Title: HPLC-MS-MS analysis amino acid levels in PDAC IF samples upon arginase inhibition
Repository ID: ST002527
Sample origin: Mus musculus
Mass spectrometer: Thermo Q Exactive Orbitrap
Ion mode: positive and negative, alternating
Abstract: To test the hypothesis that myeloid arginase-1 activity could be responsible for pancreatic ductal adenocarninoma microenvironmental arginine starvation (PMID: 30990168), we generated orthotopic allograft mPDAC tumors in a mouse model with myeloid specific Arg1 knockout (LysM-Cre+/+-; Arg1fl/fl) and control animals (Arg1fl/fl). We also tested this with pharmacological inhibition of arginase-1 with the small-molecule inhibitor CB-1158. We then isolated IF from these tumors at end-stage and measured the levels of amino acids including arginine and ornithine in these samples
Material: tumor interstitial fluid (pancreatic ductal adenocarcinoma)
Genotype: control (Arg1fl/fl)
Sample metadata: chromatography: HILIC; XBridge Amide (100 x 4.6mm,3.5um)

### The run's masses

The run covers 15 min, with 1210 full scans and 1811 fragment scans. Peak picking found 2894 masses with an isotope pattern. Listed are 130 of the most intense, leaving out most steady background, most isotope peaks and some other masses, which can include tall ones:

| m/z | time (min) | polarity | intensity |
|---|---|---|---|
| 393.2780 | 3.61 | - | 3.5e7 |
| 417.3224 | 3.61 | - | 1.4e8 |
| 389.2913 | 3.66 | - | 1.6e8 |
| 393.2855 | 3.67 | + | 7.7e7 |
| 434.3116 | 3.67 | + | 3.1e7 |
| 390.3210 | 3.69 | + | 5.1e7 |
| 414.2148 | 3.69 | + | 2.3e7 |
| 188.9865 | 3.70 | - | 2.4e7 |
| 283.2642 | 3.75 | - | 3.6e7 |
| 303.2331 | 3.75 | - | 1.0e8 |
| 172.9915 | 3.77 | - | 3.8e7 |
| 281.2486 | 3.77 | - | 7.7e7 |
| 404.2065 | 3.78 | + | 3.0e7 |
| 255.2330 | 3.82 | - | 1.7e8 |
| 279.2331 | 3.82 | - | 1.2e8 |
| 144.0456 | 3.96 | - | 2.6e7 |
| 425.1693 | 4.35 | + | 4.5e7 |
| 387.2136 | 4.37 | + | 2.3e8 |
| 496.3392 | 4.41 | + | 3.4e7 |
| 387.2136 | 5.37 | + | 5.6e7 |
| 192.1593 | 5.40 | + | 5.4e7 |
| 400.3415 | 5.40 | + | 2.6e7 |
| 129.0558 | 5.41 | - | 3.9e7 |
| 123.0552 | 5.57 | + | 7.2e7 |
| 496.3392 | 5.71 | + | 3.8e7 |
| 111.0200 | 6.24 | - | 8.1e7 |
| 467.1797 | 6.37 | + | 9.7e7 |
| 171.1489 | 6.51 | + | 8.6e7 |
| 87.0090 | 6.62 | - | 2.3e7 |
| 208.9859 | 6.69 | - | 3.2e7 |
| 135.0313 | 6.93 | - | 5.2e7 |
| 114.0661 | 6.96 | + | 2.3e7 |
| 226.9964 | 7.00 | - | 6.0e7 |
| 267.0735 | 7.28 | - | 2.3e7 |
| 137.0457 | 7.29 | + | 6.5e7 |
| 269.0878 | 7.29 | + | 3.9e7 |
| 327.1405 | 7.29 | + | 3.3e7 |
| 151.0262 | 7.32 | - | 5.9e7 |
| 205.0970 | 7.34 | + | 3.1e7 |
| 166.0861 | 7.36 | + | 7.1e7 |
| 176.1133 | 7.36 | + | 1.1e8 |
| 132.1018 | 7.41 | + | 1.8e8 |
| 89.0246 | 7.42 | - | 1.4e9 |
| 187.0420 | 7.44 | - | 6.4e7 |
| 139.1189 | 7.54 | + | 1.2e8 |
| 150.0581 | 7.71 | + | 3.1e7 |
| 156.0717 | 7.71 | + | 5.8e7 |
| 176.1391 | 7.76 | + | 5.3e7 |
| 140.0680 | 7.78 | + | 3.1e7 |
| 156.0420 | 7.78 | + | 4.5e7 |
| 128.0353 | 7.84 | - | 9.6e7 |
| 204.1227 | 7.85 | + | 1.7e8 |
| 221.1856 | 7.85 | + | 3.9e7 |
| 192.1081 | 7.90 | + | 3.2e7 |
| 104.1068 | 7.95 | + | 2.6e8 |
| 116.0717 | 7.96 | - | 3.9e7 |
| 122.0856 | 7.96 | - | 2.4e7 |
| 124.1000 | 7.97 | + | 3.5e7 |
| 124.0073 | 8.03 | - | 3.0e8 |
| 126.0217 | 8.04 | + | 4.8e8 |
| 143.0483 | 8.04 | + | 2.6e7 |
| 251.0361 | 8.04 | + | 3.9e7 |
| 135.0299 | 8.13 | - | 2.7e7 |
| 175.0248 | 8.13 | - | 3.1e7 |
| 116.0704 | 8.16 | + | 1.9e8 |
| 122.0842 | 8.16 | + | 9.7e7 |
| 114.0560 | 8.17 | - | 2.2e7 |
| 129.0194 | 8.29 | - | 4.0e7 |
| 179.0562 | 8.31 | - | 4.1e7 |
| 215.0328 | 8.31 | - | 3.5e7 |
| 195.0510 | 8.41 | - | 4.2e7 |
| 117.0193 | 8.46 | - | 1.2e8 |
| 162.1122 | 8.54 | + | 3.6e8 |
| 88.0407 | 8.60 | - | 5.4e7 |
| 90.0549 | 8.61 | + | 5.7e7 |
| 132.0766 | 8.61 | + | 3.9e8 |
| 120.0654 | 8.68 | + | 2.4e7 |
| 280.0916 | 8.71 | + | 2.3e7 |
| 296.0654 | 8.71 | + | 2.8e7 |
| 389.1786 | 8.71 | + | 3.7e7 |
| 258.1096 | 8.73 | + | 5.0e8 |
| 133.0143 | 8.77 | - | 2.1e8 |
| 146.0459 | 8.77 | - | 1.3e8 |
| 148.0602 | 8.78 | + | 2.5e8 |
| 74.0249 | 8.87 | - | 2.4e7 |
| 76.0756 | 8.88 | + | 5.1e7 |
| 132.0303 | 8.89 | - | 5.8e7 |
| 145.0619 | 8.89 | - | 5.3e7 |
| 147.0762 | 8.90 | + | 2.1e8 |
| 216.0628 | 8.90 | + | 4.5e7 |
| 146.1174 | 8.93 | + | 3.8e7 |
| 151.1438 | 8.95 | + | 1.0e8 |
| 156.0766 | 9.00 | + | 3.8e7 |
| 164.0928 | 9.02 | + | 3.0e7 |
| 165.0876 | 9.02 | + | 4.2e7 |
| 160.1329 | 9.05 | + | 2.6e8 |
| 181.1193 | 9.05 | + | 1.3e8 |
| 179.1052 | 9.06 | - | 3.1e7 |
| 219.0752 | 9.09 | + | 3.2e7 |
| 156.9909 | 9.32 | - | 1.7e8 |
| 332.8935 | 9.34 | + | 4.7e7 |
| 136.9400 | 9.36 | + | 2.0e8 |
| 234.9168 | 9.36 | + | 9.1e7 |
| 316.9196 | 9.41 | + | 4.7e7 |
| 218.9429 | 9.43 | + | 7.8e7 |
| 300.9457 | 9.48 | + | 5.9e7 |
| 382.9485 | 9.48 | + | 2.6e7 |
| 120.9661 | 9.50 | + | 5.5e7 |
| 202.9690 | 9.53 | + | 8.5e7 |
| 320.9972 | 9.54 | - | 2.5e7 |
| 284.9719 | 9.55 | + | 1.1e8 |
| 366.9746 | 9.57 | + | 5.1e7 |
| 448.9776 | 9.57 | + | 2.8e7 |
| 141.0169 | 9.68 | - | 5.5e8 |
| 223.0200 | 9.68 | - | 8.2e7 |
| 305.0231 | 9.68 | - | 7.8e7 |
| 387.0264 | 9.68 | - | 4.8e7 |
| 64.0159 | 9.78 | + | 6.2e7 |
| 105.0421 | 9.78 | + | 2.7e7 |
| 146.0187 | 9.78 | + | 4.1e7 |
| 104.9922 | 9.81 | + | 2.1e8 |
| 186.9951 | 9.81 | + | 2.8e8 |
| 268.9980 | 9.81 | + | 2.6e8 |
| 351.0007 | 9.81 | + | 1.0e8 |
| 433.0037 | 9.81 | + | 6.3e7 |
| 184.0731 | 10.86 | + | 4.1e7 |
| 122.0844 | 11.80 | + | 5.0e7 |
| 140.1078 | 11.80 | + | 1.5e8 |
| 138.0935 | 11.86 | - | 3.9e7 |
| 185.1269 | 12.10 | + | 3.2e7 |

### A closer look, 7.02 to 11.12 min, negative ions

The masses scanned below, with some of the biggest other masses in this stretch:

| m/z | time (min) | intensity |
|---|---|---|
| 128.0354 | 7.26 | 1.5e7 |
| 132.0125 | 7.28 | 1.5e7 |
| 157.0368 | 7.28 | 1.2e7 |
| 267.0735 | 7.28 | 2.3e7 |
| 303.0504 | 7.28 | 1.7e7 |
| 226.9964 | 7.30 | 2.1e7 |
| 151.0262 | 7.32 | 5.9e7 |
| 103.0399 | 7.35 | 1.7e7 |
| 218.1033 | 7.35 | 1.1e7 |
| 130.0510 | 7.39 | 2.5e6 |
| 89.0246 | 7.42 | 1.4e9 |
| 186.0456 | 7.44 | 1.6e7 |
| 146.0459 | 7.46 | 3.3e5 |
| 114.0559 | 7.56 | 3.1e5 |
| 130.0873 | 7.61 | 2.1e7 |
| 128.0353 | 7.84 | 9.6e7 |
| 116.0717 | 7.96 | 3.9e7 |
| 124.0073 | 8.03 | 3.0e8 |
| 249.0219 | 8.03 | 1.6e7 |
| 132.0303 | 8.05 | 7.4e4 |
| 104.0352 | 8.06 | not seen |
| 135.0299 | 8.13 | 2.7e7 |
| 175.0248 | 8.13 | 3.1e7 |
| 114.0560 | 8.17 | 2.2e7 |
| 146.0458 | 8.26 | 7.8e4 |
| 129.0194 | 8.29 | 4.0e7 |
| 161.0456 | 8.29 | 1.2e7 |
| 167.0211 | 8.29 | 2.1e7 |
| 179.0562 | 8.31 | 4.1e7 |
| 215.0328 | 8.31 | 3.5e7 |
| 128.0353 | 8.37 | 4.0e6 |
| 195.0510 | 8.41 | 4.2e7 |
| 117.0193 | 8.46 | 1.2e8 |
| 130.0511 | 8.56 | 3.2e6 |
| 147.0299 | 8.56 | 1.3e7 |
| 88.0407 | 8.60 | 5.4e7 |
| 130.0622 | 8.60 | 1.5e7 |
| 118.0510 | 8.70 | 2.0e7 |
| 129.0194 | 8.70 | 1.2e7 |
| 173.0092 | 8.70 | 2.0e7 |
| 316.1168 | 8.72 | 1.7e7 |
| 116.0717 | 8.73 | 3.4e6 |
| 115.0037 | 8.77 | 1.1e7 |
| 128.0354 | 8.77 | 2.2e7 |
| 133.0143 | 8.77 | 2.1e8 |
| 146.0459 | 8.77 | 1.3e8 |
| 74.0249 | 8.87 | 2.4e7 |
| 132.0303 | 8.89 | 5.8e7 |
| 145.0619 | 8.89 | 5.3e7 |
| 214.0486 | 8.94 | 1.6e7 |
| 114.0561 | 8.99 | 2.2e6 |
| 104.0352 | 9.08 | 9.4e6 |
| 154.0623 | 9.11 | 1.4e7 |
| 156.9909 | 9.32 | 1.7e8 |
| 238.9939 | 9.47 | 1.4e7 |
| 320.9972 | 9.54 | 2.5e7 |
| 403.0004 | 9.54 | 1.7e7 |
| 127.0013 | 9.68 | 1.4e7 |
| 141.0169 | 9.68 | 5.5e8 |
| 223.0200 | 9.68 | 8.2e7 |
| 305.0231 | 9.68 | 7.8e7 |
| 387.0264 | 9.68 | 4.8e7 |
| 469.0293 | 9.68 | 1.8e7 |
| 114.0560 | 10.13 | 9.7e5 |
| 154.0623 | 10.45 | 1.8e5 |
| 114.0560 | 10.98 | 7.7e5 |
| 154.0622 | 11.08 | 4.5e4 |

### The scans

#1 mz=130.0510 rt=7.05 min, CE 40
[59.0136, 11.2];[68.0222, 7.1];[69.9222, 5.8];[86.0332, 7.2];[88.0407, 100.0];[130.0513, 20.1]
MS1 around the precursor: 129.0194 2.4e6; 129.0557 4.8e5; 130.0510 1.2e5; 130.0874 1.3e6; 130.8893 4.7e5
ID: The ion is C5H8NO3-.
Peak assignments: 59.0136: C2H3O2-; 88.0407: C3H6NO2-; 130.0513: precursor

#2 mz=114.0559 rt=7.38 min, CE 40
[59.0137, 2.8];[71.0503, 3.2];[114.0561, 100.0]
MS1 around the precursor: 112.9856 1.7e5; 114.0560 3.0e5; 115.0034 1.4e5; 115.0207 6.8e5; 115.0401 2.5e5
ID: C5H8NO2-; most likely C5H9NO2 as [M-H]-. No structure assigned.
Peak assignments: 59.0137: C2H3O2-; 71.0503: C4H7O-; 114.0561: precursor

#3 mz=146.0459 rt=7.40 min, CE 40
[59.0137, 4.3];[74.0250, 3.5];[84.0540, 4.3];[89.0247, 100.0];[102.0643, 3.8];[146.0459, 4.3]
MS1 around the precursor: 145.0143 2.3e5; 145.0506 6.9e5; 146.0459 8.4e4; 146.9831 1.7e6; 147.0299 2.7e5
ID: The ion is C5H8NO4-.
Peak assignments: 59.0137: C2H3O2-; 89.0247: C3H5O3-; 146.0459: precursor

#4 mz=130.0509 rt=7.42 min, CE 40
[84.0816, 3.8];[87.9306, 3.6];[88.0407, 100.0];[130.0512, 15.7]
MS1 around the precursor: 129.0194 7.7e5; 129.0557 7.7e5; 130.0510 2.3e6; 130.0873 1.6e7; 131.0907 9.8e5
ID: The ion is C5H8NO3-.
Peak assignments: 88.0407: C3H6NO2-; 130.0512: precursor

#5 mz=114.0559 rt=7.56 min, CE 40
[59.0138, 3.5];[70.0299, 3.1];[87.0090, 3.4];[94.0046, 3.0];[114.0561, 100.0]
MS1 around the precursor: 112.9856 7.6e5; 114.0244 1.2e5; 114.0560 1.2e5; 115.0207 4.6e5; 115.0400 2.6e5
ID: The ion is C5H8NO2-.
Peak assignments: 59.0138: C2H3O2-; 70.0299: C3H4NO-; 114.0561: precursor

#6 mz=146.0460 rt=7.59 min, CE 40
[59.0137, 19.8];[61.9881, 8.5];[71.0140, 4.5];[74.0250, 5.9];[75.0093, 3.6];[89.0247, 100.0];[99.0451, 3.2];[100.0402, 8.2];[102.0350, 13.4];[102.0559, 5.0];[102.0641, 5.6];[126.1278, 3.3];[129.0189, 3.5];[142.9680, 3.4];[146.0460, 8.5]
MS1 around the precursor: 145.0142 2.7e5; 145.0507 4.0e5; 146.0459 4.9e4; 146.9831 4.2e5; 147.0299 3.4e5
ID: The ion is C5H8NO4-.
Peak assignments: 59.0137: C2H3O2-; 71.0140: C3H3O2-; 74.0250: C2H4NO2-; 89.0247: C3H5O3-; 100.0402: C4H6NO2-; 102.0559: C4H8NO2-; 146.0460: precursor

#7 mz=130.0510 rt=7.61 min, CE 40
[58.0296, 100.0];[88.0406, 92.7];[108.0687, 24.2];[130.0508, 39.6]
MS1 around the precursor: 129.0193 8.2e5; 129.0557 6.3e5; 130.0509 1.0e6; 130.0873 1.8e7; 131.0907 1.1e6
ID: The ion is C5H8NO3-.
Peak assignments: 58.0296: C2H4NO-; 88.0406: C3H6NO2-; 130.0508: precursor

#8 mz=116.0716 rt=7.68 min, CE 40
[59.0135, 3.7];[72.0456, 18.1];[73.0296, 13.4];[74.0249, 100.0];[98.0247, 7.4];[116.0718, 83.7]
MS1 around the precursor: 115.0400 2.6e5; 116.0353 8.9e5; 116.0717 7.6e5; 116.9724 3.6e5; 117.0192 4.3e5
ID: The ion is C5H10NO2-. Class: Carboxylic acids and derivatives.
Peak assignments: 72.0456: C3H6NO-; 73.0296: C3H5O2-; 74.0249: C2H4NO2-; 116.0718: precursor

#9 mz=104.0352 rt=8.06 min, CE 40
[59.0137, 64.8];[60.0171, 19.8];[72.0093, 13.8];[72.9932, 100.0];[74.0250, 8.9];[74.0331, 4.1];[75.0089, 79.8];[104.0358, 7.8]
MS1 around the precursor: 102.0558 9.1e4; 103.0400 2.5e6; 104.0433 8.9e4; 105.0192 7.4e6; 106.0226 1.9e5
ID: C3H6NO3-; most likely C3H7NO3 as [M-H]-. No structure assigned.
Peak assignments: 59.0137: C2H3O2-; 72.0093: C2H2NO2-; 72.9932: C2HO3-; 74.0250: C2H4NO2-; 75.0089: C2H3O3-; 104.0358: precursor

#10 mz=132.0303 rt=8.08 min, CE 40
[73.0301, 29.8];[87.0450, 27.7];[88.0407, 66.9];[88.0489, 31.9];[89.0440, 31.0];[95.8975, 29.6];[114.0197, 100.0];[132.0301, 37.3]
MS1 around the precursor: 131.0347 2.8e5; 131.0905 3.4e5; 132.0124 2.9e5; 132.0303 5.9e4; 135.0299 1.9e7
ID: The ion is C4H6NO4-. Class: Carboxylic acids and derivatives.
Peak assignments: 73.0301: C3H5O2-; 88.0407: C3H6NO2-; 114.0197: C4H4NO3-; 132.0301: precursor

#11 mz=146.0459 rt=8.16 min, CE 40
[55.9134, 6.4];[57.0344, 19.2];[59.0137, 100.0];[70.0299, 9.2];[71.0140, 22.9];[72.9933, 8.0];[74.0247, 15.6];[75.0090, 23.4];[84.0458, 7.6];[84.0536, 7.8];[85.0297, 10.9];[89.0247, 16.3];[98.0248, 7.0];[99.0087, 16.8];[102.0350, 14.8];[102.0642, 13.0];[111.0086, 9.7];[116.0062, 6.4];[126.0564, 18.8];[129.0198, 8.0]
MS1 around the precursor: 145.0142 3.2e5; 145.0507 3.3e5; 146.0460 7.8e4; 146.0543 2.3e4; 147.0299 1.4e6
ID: The ion is C5H8NO4-.
Peak assignments: 57.0344: C3H5O-; 59.0137: C2H3O2-; 70.0299: C3H4NO-; 71.0140: C3H3O2-; 72.9933: C2HO3-; 74.0247: C2H4NO2-; 75.0090: C2H3O3-; 84.0458: C4H6NO-; 85.0297: C4H5O2-; 89.0247: C3H5O3-; 98.0248: C4H4NO2-; 99.0087: C4H3O3-; 111.0086: C5H3O3-; 129.0198: C5H5O4-

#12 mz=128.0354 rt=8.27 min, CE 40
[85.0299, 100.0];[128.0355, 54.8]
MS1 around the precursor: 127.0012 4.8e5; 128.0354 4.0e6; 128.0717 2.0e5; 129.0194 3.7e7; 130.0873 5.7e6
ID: The ion is C5H6NO3-.
Peak assignments: 85.0299: C4H5O2-; 128.0355: precursor

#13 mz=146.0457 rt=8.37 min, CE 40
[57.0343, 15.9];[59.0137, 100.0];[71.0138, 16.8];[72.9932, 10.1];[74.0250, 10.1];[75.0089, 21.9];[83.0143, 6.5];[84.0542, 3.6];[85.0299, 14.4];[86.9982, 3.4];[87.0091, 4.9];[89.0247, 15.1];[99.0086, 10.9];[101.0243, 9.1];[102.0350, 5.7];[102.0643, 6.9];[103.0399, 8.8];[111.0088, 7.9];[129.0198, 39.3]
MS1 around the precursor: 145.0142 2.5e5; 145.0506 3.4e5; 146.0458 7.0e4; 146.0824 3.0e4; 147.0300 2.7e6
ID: The ion is C5H8NO4-.
Peak assignments: 57.0343: C3H5O-; 59.0137: C2H3O2-; 71.0138: C3H3O2-; 72.9932: C2HO3-; 74.0250: C2H4NO2-; 75.0089: C2H3O3-; 83.0143: C4H3O2-; 85.0299: C4H5O2-; 87.0091: C3H3O3-; 89.0247: C3H5O3-; 99.0086: C4H3O3-; 101.0243: C4H5O3-; 103.0399: C4H7O3-; 111.0088: C5H3O3-; 129.0198: C5H5O4-

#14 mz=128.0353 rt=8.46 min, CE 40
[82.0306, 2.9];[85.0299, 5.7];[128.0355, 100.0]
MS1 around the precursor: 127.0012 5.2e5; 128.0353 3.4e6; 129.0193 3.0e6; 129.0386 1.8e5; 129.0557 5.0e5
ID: The ion is C5H6NO3-.
Peak assignments: 82.0306: C4H4NO-; 85.0299: C4H5O2-; 128.0355: precursor

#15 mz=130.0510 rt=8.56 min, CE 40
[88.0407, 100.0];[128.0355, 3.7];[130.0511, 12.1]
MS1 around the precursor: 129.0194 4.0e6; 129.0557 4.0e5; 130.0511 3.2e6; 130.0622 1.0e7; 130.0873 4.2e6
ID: The ion is C5H8NO3-.
Peak assignments: 88.0407: C3H6NO2-; 130.0511: precursor

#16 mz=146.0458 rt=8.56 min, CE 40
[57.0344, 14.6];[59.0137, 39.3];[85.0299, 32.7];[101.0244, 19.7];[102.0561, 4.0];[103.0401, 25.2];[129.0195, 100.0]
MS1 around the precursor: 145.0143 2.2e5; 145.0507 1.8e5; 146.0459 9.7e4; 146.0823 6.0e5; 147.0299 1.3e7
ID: The ion is C5H8NO4-.
Peak assignments: 57.0344: C3H5O-; 59.0137: C2H3O2-; 85.0299: C4H5O2-; 101.0244: C4H5O3-; 102.0561: C4H8NO2-; 103.0401: C4H7O3-; 129.0195: C5H5O4-

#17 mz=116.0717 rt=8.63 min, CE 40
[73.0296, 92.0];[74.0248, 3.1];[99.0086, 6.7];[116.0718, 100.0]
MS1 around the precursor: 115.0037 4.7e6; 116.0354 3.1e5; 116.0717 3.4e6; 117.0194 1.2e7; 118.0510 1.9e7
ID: The ion is C5H10NO2-.
Peak assignments: 73.0296: C3H5O2-; 116.0718: precursor

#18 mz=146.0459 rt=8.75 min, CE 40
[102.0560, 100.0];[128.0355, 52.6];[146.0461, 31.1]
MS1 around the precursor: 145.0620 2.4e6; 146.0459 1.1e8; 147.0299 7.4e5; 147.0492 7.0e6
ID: The ion is C5H8NO4-.
Peak assignments: 102.0560: C4H8NO2-; 128.0355: C5H6NO3-; 146.0461: precursor

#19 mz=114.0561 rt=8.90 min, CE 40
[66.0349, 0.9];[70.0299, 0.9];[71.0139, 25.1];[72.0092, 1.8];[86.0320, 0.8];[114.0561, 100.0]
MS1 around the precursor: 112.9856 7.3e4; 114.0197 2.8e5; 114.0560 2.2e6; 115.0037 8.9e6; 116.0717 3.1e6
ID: C5H8NO2-; most likely C5H9NO2 as [M-H]-. No structure assigned.
Peak assignments: 71.0139: C3H3O2-; 72.0092: C2H2NO2-; 114.0561: precursor
Candidates for C5H9NO2 [M-H]-, with the chance of each: 10% 3-aminocyclobutane-1-carboxylic acid, NC1CC(C(=O)O)C1; 5% 4-methylazetidine-2-carboxylic acid, CC1CC(C(=O)O)N1; 4% 1-methylazetidine-2-carboxylic acid, CN1CCC1C(=O)O; 4% 2-aminocyclobutane-1-carboxylic acid, NC1CCC1C(=O)O; 77% not listed

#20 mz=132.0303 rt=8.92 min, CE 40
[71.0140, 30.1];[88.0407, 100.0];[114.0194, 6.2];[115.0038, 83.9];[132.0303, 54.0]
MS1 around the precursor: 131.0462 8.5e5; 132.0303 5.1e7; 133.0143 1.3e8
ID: The ion is C4H6NO4-. Class: Carboxylic acids and derivatives.
Peak assignments: 71.0140: C3H3O2-; 88.0407: C3H6NO2-; 114.0194: C4H4NO3-; 115.0038: C4H3O4-; 132.0303: precursor

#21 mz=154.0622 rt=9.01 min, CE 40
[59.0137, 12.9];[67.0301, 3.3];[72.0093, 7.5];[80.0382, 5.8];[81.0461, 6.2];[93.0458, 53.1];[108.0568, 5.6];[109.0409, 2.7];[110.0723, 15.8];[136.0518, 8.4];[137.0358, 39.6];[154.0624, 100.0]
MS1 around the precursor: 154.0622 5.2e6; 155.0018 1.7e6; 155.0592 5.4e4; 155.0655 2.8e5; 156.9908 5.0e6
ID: Level 2: histidine | C6H9N3O2 | [M-H]- | NC(Cc1cnc[nH]1)C(=O)O.
Peak assignments: 67.0301: C3H3N2-; 72.0093: C2H2NO2-; 80.0382: C4H4N2-•; 81.0461: C4H5N2- (piece *Cc1cnc[nH]1); 93.0458: C5H5N2-; 108.0568: C5H6N3-; 109.0409: C5H5N2O-; 110.0723: C5H8N3-; 136.0518: C6H6N3O-; 137.0358: C6H5N2O2-; 154.0624: precursor

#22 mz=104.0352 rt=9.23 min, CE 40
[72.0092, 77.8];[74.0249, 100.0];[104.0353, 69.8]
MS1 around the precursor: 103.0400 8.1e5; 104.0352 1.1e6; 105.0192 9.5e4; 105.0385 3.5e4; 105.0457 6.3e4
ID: C3H6NO3-; most likely C3H7NO3 as [M-H]-. No structure assigned.
Peak assignments: 72.0092: C2H2NO2-; 74.0249: C2H4NO2-; 104.0353: precursor
Candidates for C3H7NO3 [M-H]-, with the chance of each: 48% SERINE, NC(CO)C(=O)O; 12% 2,3-dihydroxypropanamide, NC(=O)C(O)CO; 40% not listed

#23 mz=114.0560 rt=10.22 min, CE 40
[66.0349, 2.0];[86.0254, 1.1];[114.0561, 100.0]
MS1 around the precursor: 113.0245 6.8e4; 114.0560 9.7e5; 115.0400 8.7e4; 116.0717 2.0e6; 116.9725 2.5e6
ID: [M-H]- of C5H9NO2: Proline, O=C(O)C1CCCN1, or an isomer much like it.
Peak assignments: 66.0349: C4H4N-; 86.0254: C3H4NO2-; 114.0561: precursor
Candidates for C5H9NO2 [M-H]-, with the chance of each: 48% Proline, O=C(O)C1CCCN1; 52% not listed

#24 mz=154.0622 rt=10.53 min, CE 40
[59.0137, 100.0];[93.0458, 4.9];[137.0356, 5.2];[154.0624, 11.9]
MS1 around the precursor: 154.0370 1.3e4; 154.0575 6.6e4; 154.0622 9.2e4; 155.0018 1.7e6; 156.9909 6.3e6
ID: The ion is C6H8N3O2-.
Peak assignments: 59.0137: C2H3O2-; 93.0458: C5H5N2-; 137.0356: C6H5N2O2-; 154.0624: precursor

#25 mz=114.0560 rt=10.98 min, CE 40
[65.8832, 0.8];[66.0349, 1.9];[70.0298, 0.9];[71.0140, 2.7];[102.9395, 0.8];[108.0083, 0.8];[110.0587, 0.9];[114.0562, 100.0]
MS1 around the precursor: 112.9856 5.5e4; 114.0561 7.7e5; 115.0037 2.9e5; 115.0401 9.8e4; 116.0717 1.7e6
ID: C5H8NO2-; most likely C5H9NO2 as [M-H]-. No structure assigned.
Peak assignments: 66.0349: C4H4N-; 70.0298: C3H4NO-; 71.0140: C3H3O2-; 114.0562: precursor
Candidates for C5H9NO2 [M-H]-, with the chance of each: 15% Proline, O=C(O)C1CCCN1; 13% 2-(ethenylamino)propanoic acid, C=CNC(C)C(=O)O; 12% 4-methylazetidine-2-carboxylic acid, CC1CC(C(=O)O)N1; 8% 3-aminocyclobutane-1-carboxylic acid, NC1CC(C(=O)O)C1; 6% 1-methylazetidine-2-carboxylic acid, CN1CCC1C(=O)O; 46% not listed

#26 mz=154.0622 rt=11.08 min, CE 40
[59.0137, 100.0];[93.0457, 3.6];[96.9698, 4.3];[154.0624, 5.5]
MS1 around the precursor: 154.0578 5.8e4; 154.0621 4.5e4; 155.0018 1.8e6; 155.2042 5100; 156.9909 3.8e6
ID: The ion is C6H8N3O2-.
Peak assignments: 59.0137: C2H3O2-; 154.0624: precursor

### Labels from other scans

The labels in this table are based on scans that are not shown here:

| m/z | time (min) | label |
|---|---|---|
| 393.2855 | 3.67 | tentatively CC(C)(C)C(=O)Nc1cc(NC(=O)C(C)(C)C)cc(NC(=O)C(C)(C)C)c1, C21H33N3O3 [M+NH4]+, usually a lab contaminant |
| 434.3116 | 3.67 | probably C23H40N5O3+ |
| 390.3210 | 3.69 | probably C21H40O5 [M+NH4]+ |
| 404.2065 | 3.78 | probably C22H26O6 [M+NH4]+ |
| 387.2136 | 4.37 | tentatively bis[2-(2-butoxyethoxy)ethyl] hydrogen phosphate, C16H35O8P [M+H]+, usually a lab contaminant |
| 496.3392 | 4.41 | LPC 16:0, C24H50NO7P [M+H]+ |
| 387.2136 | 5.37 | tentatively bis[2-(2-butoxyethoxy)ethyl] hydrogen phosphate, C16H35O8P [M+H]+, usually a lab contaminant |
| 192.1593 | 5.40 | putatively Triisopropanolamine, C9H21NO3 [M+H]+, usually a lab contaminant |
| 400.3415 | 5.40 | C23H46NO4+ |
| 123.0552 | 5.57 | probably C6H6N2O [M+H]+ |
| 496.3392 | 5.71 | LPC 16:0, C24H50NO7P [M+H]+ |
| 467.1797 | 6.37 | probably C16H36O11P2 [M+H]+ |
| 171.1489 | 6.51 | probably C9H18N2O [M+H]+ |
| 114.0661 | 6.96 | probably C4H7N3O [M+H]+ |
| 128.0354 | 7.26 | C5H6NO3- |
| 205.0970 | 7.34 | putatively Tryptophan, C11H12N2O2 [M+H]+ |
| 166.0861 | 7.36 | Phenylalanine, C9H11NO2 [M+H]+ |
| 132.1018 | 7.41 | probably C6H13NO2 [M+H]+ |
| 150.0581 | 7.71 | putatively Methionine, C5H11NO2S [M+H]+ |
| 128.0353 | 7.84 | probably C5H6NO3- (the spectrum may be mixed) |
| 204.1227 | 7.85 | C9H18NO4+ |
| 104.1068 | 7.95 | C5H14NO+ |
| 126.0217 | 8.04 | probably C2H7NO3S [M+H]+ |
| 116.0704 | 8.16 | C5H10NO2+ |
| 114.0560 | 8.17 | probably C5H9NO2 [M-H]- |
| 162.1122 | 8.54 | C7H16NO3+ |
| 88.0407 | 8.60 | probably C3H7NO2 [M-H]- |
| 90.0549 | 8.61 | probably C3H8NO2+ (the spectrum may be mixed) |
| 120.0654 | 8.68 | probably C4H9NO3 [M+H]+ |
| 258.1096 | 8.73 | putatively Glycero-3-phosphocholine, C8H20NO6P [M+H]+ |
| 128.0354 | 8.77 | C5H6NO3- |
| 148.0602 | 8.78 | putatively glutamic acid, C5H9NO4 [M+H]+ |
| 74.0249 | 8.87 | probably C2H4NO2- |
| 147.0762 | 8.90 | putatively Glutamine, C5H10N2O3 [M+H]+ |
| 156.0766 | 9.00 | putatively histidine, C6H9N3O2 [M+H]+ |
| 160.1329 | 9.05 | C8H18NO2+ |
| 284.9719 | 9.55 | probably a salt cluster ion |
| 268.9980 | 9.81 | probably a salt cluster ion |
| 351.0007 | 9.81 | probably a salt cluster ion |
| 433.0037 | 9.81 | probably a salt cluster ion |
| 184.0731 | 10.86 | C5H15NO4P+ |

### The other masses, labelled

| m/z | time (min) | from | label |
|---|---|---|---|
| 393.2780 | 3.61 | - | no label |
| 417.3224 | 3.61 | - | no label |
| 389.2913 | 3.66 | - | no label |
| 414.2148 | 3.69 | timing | probably [M+K]+ of the molecule that gives 393.2855 (C21H33N3O3), usually a lab contaminant |
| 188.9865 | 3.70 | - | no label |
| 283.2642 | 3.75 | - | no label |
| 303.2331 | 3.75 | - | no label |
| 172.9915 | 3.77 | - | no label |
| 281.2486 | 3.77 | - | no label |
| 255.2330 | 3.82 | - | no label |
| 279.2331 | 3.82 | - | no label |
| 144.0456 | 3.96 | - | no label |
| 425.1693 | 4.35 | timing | probably [M+K]+ of the molecule that gives 387.2136 (C16H35O8P), usually a lab contaminant |
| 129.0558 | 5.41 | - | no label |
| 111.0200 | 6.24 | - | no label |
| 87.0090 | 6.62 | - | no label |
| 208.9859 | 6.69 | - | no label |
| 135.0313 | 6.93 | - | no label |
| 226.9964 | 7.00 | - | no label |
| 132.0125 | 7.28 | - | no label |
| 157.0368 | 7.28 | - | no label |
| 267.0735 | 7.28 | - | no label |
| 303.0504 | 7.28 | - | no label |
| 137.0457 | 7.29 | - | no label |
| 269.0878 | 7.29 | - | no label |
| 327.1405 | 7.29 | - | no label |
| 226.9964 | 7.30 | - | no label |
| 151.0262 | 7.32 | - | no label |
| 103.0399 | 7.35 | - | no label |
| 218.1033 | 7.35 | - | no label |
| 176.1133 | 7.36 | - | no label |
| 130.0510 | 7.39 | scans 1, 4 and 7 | C5H8NO3- |
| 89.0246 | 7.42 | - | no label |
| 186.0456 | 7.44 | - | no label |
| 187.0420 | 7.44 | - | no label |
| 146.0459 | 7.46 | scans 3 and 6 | C5H8NO4- |
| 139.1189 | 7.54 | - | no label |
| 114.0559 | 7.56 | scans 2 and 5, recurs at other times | probably C5H9NO2 [M-H]- (perhaps background, or a peak's tail) |
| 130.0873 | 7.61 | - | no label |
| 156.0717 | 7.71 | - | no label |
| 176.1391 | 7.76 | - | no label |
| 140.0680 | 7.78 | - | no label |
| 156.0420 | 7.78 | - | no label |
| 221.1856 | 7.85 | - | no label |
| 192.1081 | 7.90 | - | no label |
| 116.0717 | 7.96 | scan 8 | C5H10NO2- |
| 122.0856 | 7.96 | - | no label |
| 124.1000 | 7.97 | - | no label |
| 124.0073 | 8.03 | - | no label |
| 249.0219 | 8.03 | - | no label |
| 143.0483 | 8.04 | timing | probably [M+NH4]+ of the molecule that gives 126.0217 (C2H7NO3S) |
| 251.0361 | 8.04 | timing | probably [2M+H]+ of the molecule that gives 126.0217 (C2H7NO3S) |
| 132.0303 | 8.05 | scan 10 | C4H6NO4- |
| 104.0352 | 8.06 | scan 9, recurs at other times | probably C3H7NO3 [M-H]- (not in the survey scan, so doubtful) (perhaps background, or a peak's tail) |
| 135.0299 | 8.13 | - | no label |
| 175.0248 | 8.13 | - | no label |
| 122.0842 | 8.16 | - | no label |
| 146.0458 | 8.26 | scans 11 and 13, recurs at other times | C5H8NO4- (perhaps background, or a peak's tail) |
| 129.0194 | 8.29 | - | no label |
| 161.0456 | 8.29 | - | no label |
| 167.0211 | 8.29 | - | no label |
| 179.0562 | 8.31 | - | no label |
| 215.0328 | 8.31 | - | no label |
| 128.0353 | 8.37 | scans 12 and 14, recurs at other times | C5H6NO3- (perhaps background, or a peak's tail) |
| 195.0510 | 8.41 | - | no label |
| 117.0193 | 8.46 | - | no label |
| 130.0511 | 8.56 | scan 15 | C5H8NO3- |
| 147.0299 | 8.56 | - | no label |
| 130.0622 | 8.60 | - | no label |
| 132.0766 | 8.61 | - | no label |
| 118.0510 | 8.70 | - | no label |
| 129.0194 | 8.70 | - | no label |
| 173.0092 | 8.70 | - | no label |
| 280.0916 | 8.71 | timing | probably [M+Na]+ of the molecule that gives 258.1096 (putatively Glycero-3-phosphocholine) |
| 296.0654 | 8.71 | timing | probably [M+K]+ of the molecule that gives 258.1096 (putatively Glycero-3-phosphocholine) |
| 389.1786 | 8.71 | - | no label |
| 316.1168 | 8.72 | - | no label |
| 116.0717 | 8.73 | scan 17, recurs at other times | C5H10NO2- (perhaps background, or a peak's tail) |
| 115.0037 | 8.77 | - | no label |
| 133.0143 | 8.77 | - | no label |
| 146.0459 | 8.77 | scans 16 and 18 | C5H8NO4- |
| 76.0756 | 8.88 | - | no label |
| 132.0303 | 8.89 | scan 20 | C4H6NO4- |
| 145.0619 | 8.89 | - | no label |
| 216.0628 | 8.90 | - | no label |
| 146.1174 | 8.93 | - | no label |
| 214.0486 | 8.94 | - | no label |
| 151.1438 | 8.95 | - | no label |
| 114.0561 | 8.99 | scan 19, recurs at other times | probably C5H9NO2 [M-H]- (perhaps background, or a peak's tail) |
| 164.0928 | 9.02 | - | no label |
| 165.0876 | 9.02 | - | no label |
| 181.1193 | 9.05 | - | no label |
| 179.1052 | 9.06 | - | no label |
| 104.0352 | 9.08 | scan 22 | probably C3H7NO3 [M-H]- |
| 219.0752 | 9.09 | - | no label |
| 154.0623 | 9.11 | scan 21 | putatively histidine, C6H9N3O2 [M-H]- |
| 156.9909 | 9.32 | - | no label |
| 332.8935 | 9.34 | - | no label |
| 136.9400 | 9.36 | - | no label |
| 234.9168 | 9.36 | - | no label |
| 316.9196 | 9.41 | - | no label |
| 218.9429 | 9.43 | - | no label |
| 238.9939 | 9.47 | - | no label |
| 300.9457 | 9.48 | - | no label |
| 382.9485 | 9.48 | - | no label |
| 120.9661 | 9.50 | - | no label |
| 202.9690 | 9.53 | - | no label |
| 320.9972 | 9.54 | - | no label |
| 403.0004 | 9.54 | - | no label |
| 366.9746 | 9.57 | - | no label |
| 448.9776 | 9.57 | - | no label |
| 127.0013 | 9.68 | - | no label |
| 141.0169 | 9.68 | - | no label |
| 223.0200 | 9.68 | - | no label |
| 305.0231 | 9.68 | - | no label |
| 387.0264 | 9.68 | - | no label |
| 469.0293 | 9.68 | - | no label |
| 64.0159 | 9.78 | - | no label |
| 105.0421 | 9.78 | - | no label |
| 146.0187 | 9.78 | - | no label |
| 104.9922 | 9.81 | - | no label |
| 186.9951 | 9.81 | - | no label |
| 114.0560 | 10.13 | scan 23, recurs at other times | Proline or an isomer, C5H9NO2 [M-H]- (perhaps background, or a peak's tail) |
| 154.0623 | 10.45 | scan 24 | C6H8N3O2- |
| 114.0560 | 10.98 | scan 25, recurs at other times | probably C5H9NO2 [M-H]- (perhaps background, or a peak's tail) |
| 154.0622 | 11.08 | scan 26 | C6H8N3O2- |
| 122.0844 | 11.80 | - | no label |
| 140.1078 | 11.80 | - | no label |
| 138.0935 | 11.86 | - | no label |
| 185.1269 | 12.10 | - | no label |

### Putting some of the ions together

- At 3.67 min, 2 masses probably come from one molecule, tentatively CC(C)(C)C(=O)Nc1cc(NC(=O)C(C)(C)C)cc(NC(=O)C(C)(C)C)c1 (C21H33N3O3), usually a lab contaminant: 393.2855 [M+NH4]+ and 414.2148 [M+K]+.
- At 4.37 min, 2 masses probably come from one molecule, tentatively bis[2-(2-butoxyethoxy)ethyl] hydrogen phosphate (C16H35O8P), usually a lab contaminant: 387.2136 [M+H]+ and 425.1693 [M+K]+.
- At 8.04 min, 3 masses probably come from one molecule, C2H7NO3S: 126.0217 [M+H]+, 143.0483 [M+NH4]+ and 251.0361 [2M+H]+.
- At 8.73 min, 3 masses probably come from one molecule, putatively Glycero-3-phosphocholine (C8H20NO6P): 258.1096 [M+H]+, 280.0916 [M+Na]+ and 296.0654 [M+K]+.